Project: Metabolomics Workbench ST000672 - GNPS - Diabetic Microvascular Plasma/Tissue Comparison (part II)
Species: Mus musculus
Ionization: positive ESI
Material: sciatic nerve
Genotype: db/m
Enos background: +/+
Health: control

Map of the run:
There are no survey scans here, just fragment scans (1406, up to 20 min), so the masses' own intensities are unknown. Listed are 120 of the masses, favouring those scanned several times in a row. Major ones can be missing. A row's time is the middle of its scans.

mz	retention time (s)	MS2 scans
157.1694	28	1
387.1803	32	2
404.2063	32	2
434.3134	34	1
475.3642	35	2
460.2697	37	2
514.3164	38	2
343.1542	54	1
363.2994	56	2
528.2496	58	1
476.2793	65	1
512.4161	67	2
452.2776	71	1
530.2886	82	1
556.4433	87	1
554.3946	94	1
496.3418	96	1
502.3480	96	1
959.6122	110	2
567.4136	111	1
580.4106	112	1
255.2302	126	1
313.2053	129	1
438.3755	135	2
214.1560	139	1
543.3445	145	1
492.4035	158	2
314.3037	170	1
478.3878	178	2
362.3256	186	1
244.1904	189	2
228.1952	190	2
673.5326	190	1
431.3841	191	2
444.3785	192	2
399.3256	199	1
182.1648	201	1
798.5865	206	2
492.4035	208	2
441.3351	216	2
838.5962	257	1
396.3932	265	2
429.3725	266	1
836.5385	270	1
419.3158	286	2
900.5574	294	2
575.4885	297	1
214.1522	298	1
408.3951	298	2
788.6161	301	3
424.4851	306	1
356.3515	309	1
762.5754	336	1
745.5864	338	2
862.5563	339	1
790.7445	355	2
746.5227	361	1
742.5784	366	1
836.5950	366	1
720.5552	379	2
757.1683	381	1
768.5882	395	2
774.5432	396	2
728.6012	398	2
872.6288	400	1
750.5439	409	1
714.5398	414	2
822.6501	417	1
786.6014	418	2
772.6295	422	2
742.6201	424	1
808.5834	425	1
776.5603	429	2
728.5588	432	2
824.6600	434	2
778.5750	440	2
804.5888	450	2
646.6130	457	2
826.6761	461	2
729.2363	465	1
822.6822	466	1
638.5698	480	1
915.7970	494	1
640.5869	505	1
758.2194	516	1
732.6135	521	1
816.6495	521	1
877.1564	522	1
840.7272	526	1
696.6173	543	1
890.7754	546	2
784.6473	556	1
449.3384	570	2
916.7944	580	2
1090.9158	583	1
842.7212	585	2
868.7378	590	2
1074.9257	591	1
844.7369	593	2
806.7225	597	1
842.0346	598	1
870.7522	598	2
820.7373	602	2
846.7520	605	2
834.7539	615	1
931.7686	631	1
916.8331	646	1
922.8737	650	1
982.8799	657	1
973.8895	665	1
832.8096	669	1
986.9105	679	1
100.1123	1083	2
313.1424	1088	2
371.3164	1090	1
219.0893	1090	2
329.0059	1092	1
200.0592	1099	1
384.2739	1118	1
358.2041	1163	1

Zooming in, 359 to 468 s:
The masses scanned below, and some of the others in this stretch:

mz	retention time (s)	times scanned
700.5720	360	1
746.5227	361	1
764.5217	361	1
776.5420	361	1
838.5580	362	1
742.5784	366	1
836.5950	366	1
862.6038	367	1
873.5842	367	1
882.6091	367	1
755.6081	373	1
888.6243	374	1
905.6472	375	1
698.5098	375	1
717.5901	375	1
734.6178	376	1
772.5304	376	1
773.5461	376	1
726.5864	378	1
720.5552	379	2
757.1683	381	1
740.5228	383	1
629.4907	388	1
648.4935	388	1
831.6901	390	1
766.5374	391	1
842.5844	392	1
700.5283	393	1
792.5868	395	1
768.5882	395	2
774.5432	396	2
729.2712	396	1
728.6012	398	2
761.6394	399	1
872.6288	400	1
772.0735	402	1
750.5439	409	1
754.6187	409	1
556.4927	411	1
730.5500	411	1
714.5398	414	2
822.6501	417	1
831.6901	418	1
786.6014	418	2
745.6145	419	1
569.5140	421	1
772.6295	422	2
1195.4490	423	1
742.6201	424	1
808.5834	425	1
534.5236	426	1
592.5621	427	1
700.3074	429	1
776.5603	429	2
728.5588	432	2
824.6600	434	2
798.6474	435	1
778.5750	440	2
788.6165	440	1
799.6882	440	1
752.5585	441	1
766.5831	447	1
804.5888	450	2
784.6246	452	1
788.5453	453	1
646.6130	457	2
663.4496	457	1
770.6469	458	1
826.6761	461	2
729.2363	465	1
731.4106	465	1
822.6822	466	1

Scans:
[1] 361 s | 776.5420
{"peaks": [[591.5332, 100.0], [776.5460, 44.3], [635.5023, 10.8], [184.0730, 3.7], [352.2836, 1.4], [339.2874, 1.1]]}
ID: PS 35:1, C41H78NO10P, [M+H]+; phosphatidylserine by its class-specific fragments.
Fragment ions:
776.5460 C41H79NO10P+ (precursor)
635.5023 C35H72O7P+
591.5332 C38H71O4+

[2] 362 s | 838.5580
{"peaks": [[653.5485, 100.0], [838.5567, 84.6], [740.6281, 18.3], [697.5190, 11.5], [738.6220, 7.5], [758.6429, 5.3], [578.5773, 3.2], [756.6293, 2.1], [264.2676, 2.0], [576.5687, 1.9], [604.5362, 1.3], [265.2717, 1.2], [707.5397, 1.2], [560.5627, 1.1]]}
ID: Lipid: PS 40:5 (C46H80NO10P, [M+H]+).
Fragment ions:
838.5567 C46H81NO10P+ (precursor)
697.5190 C40H74O7P+

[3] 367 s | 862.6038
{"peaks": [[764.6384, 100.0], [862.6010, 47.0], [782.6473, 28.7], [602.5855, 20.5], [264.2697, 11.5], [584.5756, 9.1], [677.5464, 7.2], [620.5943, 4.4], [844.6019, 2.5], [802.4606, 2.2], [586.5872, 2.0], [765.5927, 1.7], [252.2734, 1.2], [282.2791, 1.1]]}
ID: [M+H]+ of SHexCer 40:2;O2, C46H87NO11S.
Fragment ions:
862.6010 C46H88NO11S+ (precursor)
782.6473 C46H88NO8+ (loss of SO3)
764.6384 C46H86NO7+ (loss of H2O4S)
602.5855 C40H76NO2+
584.5756 C40H74NO+
264.2697 C18H34N+

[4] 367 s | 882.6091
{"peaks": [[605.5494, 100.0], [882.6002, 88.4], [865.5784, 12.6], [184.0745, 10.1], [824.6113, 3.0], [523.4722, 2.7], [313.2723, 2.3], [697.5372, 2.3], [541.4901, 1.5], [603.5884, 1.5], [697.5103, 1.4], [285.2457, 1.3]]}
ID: PI 36:1, C45H85O13P, [M+NH4]+; phosphatidylinositol by its class-specific fragments. Only the total of carbons and double bonds is known.
Fragment ions:
882.6002 C45H89NO13P+ (precursor)
865.5784 C45H86O13P+ (loss of NH3)
605.5494 C39H73O4+

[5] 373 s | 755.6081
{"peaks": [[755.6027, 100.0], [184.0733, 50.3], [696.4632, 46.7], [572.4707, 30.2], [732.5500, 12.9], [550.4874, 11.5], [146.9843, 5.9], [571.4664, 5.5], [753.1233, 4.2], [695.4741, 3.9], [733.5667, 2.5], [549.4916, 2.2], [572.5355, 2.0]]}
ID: Ion C43H84N2O6P+, likely [M+H]+ of C43H83N2O6P; structure open. Class: Sphingolipids.
Fragment ions:
755.6027 C43H84N2O6P+ (precursor)
184.0733 C5H15NO4P+
146.9843 C4H4O4P+

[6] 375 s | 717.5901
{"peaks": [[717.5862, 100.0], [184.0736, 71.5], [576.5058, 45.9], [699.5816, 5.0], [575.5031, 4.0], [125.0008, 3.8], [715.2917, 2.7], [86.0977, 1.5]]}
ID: Lipid: SM 35:1;O2 (C40H81N2O6P, [M+H]+).
Fragment ions:
717.5862 C40H82N2O6P+ (precursor)
699.5816 C40H80N2O5P+ (loss of H2O)
184.0736 C5H15NO4P+
125.0008 C2H6O4P+

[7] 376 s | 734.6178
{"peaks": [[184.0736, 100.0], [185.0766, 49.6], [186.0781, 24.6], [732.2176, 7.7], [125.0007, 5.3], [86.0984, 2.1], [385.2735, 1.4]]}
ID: Comes out with scan 6, and together they fit one molecule, C40H81N2O6P, as [M+H]+ there and [M+NH4]+ here. That would make the ion C40H85N3O6P+.
Fragment ions:
184.0736 C5H15NO4P+
125.0007 C2H6O4P+

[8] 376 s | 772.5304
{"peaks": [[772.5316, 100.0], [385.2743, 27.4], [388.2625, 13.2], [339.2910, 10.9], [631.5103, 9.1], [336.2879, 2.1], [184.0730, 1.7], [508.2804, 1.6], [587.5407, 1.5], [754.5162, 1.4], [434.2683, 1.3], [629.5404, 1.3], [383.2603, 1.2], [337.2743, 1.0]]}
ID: The ion is C45H75NO7P+. Class: Glycerophospholipids.
Fragment ions:
772.5316 C45H75NO7P+ (precursor)
754.5162 C45H73NO6P+ (loss of H2O)
631.5103 C43H67O3+
587.5407 C39H71O3+
508.2804 C27H43NO6P+
383.2603 C25H35O3+
339.2910 C21H39O3+
184.0730 C5H15NO4P+

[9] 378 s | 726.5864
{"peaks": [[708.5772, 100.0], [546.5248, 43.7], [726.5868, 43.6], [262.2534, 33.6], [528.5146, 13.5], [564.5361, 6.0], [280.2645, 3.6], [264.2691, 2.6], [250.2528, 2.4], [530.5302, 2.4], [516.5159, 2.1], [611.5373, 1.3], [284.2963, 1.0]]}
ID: Ion C42H80NO8+, likely [M+H]+ of C42H79NO8; structure open. Class: Sphingolipids.
Fragment ions:
726.5868 C42H80NO8+ (precursor)
708.5772 C42H78NO7+ (loss of H2O)
564.5361 C36H70NO3+
546.5248 C36H68NO2+
528.5146 C36H66NO+
262.2534 C18H32N+

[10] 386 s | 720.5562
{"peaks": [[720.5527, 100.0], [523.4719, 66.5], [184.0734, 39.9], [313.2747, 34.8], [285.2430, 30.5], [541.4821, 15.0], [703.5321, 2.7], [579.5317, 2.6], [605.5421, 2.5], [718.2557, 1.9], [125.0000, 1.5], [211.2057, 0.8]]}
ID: phosphatidylcholine; PC 31:0; C39H78NO8P; [M+H]+.
Fragment ions:
720.5527 C39H79NO8P+ (precursor)
703.5321 C39H76O8P+ (loss of NH3)
541.4821 C33H65O5+
523.4719 C33H63O4+
313.2747 C19H37O3+
285.2430 C17H33O3+
184.0734 C5H15NO4P+

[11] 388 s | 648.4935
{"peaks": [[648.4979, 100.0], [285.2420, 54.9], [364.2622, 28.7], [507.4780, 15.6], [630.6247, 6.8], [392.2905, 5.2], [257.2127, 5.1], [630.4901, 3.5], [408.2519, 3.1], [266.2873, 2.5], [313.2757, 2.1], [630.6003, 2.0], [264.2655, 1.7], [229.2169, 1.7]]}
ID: Ion C35H71NO7P+, likely [M+H]+ of C35H70NO7P; structure open. Class: Glycerophospholipids.
Fragment ions:
648.4979 C35H71NO7P+ (precursor)
630.4901 C35H69NO6P+ (loss of H2O)
507.4780 C33H63O3+
408.2519 C19H39NO6P+
392.2905 C20H43NO4P+
364.2622 C18H39NO4P+
285.2420 C17H33O3+
257.2127 C15H29O3+

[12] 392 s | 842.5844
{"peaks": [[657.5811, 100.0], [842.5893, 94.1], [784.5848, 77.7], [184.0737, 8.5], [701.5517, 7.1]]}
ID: [M+H]+ of PS 40:3, C46H84NO10P.
Fragment ions:
842.5893 C46H85NO10P+ (precursor)
784.5848 C44H83NO8P+ (loss of C2H2O2)
701.5517 C40H78O7P+
657.5811 C43H77O4+
184.0737 C5H15NO4P+

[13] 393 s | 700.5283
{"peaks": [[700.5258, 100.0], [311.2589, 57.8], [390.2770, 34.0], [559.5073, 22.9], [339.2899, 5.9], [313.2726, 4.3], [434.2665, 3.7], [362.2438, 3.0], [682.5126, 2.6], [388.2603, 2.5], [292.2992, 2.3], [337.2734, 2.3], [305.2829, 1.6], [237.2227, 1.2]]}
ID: Ion C39H75NO7P+, likely [M+H]+ of C39H74NO7P; structure open. Class: Glycerophospholipids.
Fragment ions:
700.5258 C39H75NO7P+ (precursor)
559.5073 C37H67O3+
434.2665 C21H41NO6P+
390.2770 C20H41NO4P+
388.2603 C20H39NO4P+
362.2438 C18H37NO4P+
339.2899 C21H39O3+
313.2726 C19H37O3+
311.2589 C19H35O3+

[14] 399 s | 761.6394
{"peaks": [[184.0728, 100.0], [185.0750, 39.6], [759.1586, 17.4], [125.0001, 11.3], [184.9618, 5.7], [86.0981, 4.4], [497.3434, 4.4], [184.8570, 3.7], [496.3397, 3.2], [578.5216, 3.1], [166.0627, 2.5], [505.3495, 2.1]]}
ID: A weak lead: SM 37:2;O2, C42H83N2O6P, [M+NH4]+. The selected precursor is its M+1 isotope peak.

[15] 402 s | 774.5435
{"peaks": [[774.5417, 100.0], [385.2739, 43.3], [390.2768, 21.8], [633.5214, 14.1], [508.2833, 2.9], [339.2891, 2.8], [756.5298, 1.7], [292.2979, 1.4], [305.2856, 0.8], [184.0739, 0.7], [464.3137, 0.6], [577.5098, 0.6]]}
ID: Ion C45H77NO7P+, likely [M+H]+ of C45H76NO7P; structure open. Class: Glycerophospholipids.
Fragment ions:
774.5417 C45H77NO7P+ (precursor)
508.2833 C27H43NO6P+
390.2768 C20H41NO4P+
339.2891 C21H39O3+

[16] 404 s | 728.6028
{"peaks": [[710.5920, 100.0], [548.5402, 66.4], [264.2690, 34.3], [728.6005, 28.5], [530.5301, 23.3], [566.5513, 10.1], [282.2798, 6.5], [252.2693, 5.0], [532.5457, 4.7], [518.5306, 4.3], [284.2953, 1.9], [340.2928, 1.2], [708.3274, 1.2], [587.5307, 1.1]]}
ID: The fragments point to hexosylceramide: HexCer 18:1;O2/18:0, C42H81NO8, [M+H]+.
Fragment ions:
728.6005 C42H82NO8+ (precursor)
710.5920 C42H80NO7+ (loss of H2O)
566.5513 C36H72NO3+
548.5402 C36H70NO2+
532.5457 C36H70NO+
530.5301 C36H68NO+
518.5306 C35H68NO+
282.2798 C18H36NO+
264.2690 C18H34N+
252.2693 C17H34N+

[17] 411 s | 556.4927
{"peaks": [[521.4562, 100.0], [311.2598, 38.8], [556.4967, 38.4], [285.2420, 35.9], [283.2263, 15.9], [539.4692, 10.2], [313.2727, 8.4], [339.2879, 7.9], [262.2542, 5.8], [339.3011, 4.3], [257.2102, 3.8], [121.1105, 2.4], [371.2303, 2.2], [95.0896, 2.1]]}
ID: Lipid: DG 30:1 (C33H62O5, [M+NH4]+).
Fragment ions:
556.4967 C33H66NO5+ (precursor)
539.4692 C33H63O5+ (loss of NH3)
521.4562 C33H61O4+ (loss of H2O + NH3)
339.2879 C21H39O3+
313.2727 C19H37O3+
311.2598 C19H35O3+
285.2420 C17H33O3+
283.2263 C17H31O3+
262.2542 C18H32N+

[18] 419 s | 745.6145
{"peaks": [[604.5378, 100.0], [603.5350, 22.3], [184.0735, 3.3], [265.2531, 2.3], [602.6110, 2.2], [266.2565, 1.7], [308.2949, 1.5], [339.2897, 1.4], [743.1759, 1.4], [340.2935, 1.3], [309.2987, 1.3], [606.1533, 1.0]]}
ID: Ion formula probably C42H86N2O6P+.

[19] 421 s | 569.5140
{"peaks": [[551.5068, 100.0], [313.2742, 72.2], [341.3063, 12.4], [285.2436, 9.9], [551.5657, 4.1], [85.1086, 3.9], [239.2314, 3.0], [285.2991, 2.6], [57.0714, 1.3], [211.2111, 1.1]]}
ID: The ion is C35H69O5+. Class: Glycerolipids.
Fragment ions:
551.5068 C35H67O4+ (loss of H2O)
341.3063 C21H41O3+
313.2742 C19H37O3+
285.2436 C17H33O3+

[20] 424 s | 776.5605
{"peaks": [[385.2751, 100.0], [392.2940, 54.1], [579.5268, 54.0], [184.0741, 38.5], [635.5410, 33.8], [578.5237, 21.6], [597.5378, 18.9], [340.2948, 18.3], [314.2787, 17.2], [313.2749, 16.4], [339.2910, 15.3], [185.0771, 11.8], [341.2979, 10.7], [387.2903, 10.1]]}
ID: The ion is C45H79NO7P+. Class: Glycerophospholipids.
Fragment ions:
635.5410 C43H71O3+
387.2903 C25H39O3+
385.2751 C25H37O3+
339.2910 C21H39O3+
313.2749 C19H37O3+
184.0741 C5H15NO4P+

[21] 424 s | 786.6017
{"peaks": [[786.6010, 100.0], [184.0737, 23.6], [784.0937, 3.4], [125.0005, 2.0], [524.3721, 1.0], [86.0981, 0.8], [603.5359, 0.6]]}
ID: Level 3: PC 36:2 | C44H84NO8P | [M+H]+.
Fragment ions:
786.6010 C44H85NO8P+ (precursor)
524.3721 C26H55NO7P+
184.0737 C5H15NO4P+
125.0005 C2H6O4P+

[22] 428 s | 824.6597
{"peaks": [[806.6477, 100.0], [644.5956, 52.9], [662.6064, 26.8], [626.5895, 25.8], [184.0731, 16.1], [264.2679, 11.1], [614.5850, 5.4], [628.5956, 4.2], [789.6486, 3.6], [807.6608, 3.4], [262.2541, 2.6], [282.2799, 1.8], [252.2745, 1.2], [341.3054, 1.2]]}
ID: Ion C48H90NO9+, likely [M+H]+ of C48H89NO9; structure open. Class: Sphingolipids.
Fragment ions:
806.6477 C48H88NO8+ (loss of H2O)
662.6064 C42H80NO4+
626.5895 C42H76NO2+
264.2679 C18H34N+

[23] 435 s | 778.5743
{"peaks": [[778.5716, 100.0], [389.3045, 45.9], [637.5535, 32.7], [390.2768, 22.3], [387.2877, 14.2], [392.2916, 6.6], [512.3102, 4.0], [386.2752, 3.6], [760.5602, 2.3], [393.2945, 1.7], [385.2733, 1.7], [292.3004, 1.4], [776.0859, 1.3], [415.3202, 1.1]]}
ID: Ion C45H81NO7P+, likely [M+H]+ of C45H80NO7P; structure open. Class: Glycerophospholipids.
Fragment ions:
778.5716 C45H81NO7P+ (precursor)
760.5602 C45H79NO6P+ (loss of H2O)
392.2916 C20H43NO4P+
390.2768 C20H41NO4P+
389.3045 C25H41O3+
387.2877 C25H39O3+

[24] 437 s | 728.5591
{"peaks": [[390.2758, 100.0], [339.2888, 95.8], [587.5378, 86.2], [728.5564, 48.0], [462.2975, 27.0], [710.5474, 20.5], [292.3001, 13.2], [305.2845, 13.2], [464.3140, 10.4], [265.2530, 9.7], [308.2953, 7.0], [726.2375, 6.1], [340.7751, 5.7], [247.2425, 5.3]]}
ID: The ion is C41H79NO7P+. Class: Glycerophospholipids.
Fragment ions:
728.5564 C41H79NO7P+ (precursor)
710.5474 C41H77NO6P+ (loss of H2O)
587.5378 C39H71O3+
464.3140 C23H47NO6P+
462.2975 C23H45NO6P+
390.2758 C20H41NO4P+
339.2888 C21H39O3+
308.2953 C20H38NO+
305.2845 C21H37O+
292.3001 C20H38N+
265.2530 C18H33O+
247.2425 C18H31+

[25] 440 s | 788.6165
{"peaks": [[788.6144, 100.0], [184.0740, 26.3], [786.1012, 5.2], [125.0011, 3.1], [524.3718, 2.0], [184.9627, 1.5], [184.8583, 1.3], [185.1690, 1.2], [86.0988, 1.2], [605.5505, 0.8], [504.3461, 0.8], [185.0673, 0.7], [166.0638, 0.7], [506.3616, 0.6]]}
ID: [M+H]+ of PC 36:1, C44H86NO8P (rule-based lipid annotation).
Fragment ions:
788.6144 C44H87NO8P+ (precursor)
524.3718 C26H55NO7P+
184.0740 C5H15NO4P+
125.0011 C2H6O4P+

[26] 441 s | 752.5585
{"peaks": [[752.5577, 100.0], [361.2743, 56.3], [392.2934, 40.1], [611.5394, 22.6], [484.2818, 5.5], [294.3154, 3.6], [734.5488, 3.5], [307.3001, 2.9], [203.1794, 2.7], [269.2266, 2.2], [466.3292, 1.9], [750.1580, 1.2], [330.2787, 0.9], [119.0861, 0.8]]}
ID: [M+H]+ of PE O-38:5, C43H78NO7P.
Fragment ions:
752.5577 C43H79NO7P+ (precursor)
734.5488 C43H77NO6P+ (loss of H2O)
611.5394 C41H71O3+
484.2818 C25H43NO6P+
361.2743 C23H37O3+
307.3001 C21H39O+
294.3154 C20H40N+
203.1794 C15H23+

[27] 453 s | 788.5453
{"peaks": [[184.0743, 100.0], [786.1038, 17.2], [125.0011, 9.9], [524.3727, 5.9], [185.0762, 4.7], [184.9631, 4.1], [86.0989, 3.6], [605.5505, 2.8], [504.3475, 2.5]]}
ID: Probably PS 36:2, C42H78NO10P, as [M+H]+.
Fragment ions:
524.3727 C26H55NO7P+
184.0743 C5H15NO4P+
125.0011 C2H6O4P+

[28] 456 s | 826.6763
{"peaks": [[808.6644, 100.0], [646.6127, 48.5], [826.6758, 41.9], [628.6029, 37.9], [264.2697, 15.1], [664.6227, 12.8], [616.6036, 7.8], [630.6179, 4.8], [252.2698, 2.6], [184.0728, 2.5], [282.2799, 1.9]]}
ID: Ion C48H92NO9+, likely [M+H]+ of C48H91NO9; structure open.
Fragment ions:
826.6758 C48H92NO9+ (precursor)
808.6644 C48H90NO8+ (loss of H2O)
664.6227 C42H82NO4+
646.6127 C42H80NO3+
630.6179 C42H80NO2+
628.6029 C42H78NO2+
616.6036 C41H78NO2+
264.2697 C18H34N+

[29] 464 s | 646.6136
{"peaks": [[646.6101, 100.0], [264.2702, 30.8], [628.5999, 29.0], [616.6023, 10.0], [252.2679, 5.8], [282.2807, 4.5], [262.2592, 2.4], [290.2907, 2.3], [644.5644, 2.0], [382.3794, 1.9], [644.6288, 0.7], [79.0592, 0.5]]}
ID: Cer 18:1;O2/24:2, C42H79NO3, [M+H]+; ceramide by its class-specific fragments.
Fragment ions:
646.6101 C42H80NO3+ (precursor)
628.5999 C42H78NO2+ (loss of H2O)
616.6023 C41H78NO2+ (loss of CH2O)
282.2807 C18H36NO+
264.2702 C18H34N+
252.2679 C17H34N+

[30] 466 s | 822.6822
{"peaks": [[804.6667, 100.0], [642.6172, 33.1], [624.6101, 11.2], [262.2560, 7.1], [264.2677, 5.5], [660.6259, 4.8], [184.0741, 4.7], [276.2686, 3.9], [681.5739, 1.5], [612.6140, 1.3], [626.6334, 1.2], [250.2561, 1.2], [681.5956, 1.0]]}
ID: The ion is C49H92NO8+.

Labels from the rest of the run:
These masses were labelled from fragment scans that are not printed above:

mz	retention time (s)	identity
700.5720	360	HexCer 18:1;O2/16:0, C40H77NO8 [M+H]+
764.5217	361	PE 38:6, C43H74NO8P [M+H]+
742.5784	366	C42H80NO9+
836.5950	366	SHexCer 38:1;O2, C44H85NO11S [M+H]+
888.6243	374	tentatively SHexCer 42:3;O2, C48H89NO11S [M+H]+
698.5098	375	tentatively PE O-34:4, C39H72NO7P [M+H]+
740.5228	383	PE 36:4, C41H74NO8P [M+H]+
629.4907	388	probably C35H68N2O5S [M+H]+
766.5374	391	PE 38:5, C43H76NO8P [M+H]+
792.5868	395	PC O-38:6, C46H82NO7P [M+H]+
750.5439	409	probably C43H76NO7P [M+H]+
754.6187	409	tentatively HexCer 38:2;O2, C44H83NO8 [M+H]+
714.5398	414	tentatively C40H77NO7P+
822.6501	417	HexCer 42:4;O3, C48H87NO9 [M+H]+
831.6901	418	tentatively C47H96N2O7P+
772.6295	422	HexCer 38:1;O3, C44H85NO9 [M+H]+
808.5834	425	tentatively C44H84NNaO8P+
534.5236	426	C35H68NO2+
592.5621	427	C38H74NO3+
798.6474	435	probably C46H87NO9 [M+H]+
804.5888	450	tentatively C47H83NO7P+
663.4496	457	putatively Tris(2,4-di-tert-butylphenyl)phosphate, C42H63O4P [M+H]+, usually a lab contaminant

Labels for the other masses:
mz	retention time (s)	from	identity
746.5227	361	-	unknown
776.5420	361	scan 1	PS 35:1, C41H78NO10P [M+H]+
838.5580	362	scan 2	PS 40:5, C46H80NO10P [M+H]+
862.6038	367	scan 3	SHexCer 40:2;O2, C46H87NO11S [M+H]+
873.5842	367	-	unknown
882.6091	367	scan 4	PI 36:1, C45H85O13P [M+NH4]+
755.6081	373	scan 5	probably C43H83N2O6P [M+H]+
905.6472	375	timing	probably [M+NH4]+ of the molecule that gives 888.6243 (tentatively SHexCer 42:3;O2)
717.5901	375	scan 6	SM 35:1;O2, C40H81N2O6P [M+H]+
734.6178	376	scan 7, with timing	probably [M+NH4]+ of the molecule that gives 717.5901 (SM 35:1;O2)
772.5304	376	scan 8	C45H75NO7P+
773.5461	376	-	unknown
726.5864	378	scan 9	probably C42H79NO8 [M+H]+
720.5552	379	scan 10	PC 31:0, C39H78NO8P [M+H]+
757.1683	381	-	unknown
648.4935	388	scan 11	probably C35H70NO7P [M+H]+
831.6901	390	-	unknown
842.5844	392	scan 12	PS 40:3, C46H84NO10P [M+H]+
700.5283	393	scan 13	probably C39H74NO7P [M+H]+
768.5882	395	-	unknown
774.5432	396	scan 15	probably C45H76NO7P [M+H]+
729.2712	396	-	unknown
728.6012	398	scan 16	HexCer 18:1;O2/18:0, C42H81NO8 [M+H]+
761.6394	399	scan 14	perhaps an isotope peak of C42H87N3O6P+
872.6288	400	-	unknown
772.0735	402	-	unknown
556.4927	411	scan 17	DG 30:1, C33H62O5 [M+NH4]+
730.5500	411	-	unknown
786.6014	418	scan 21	PC 36:2, C44H84NO8P [M+H]+
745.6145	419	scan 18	tentatively C42H86N2O6P+
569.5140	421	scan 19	C35H69O5+
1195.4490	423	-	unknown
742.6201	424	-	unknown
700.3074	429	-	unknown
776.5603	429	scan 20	C45H79NO7P+
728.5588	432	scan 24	C41H79NO7P+
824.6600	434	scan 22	probably C48H89NO9 [M+H]+
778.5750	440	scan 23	probably C45H80NO7P [M+H]+
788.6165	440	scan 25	PC 36:1, C44H86NO8P [M+H]+
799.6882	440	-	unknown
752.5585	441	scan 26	PE O-38:5, C43H78NO7P [M+H]+
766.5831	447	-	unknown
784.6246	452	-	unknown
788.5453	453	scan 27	likely PS 36:2, C42H78NO10P [M+H]+
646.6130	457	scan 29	Cer 18:1;O2/24:2, C42H79NO3 [M+H]+
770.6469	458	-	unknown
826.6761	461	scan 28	probably C48H91NO9 [M+H]+
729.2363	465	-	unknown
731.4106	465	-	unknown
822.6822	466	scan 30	probably C49H92NO8+

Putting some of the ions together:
- At 374 s, 2 masses probably come from one molecule, tentatively SHexCer 42:3;O2 (C48H89NO11S): 888.6243 [M+H]+ and 905.6472 [M+NH4]+.
- At 375 s, 2 masses probably come from one molecule, SM 35:1;O2 (C40H81N2O6P): 717.5901 [M+H]+ and 734.6178 [M+NH4]+.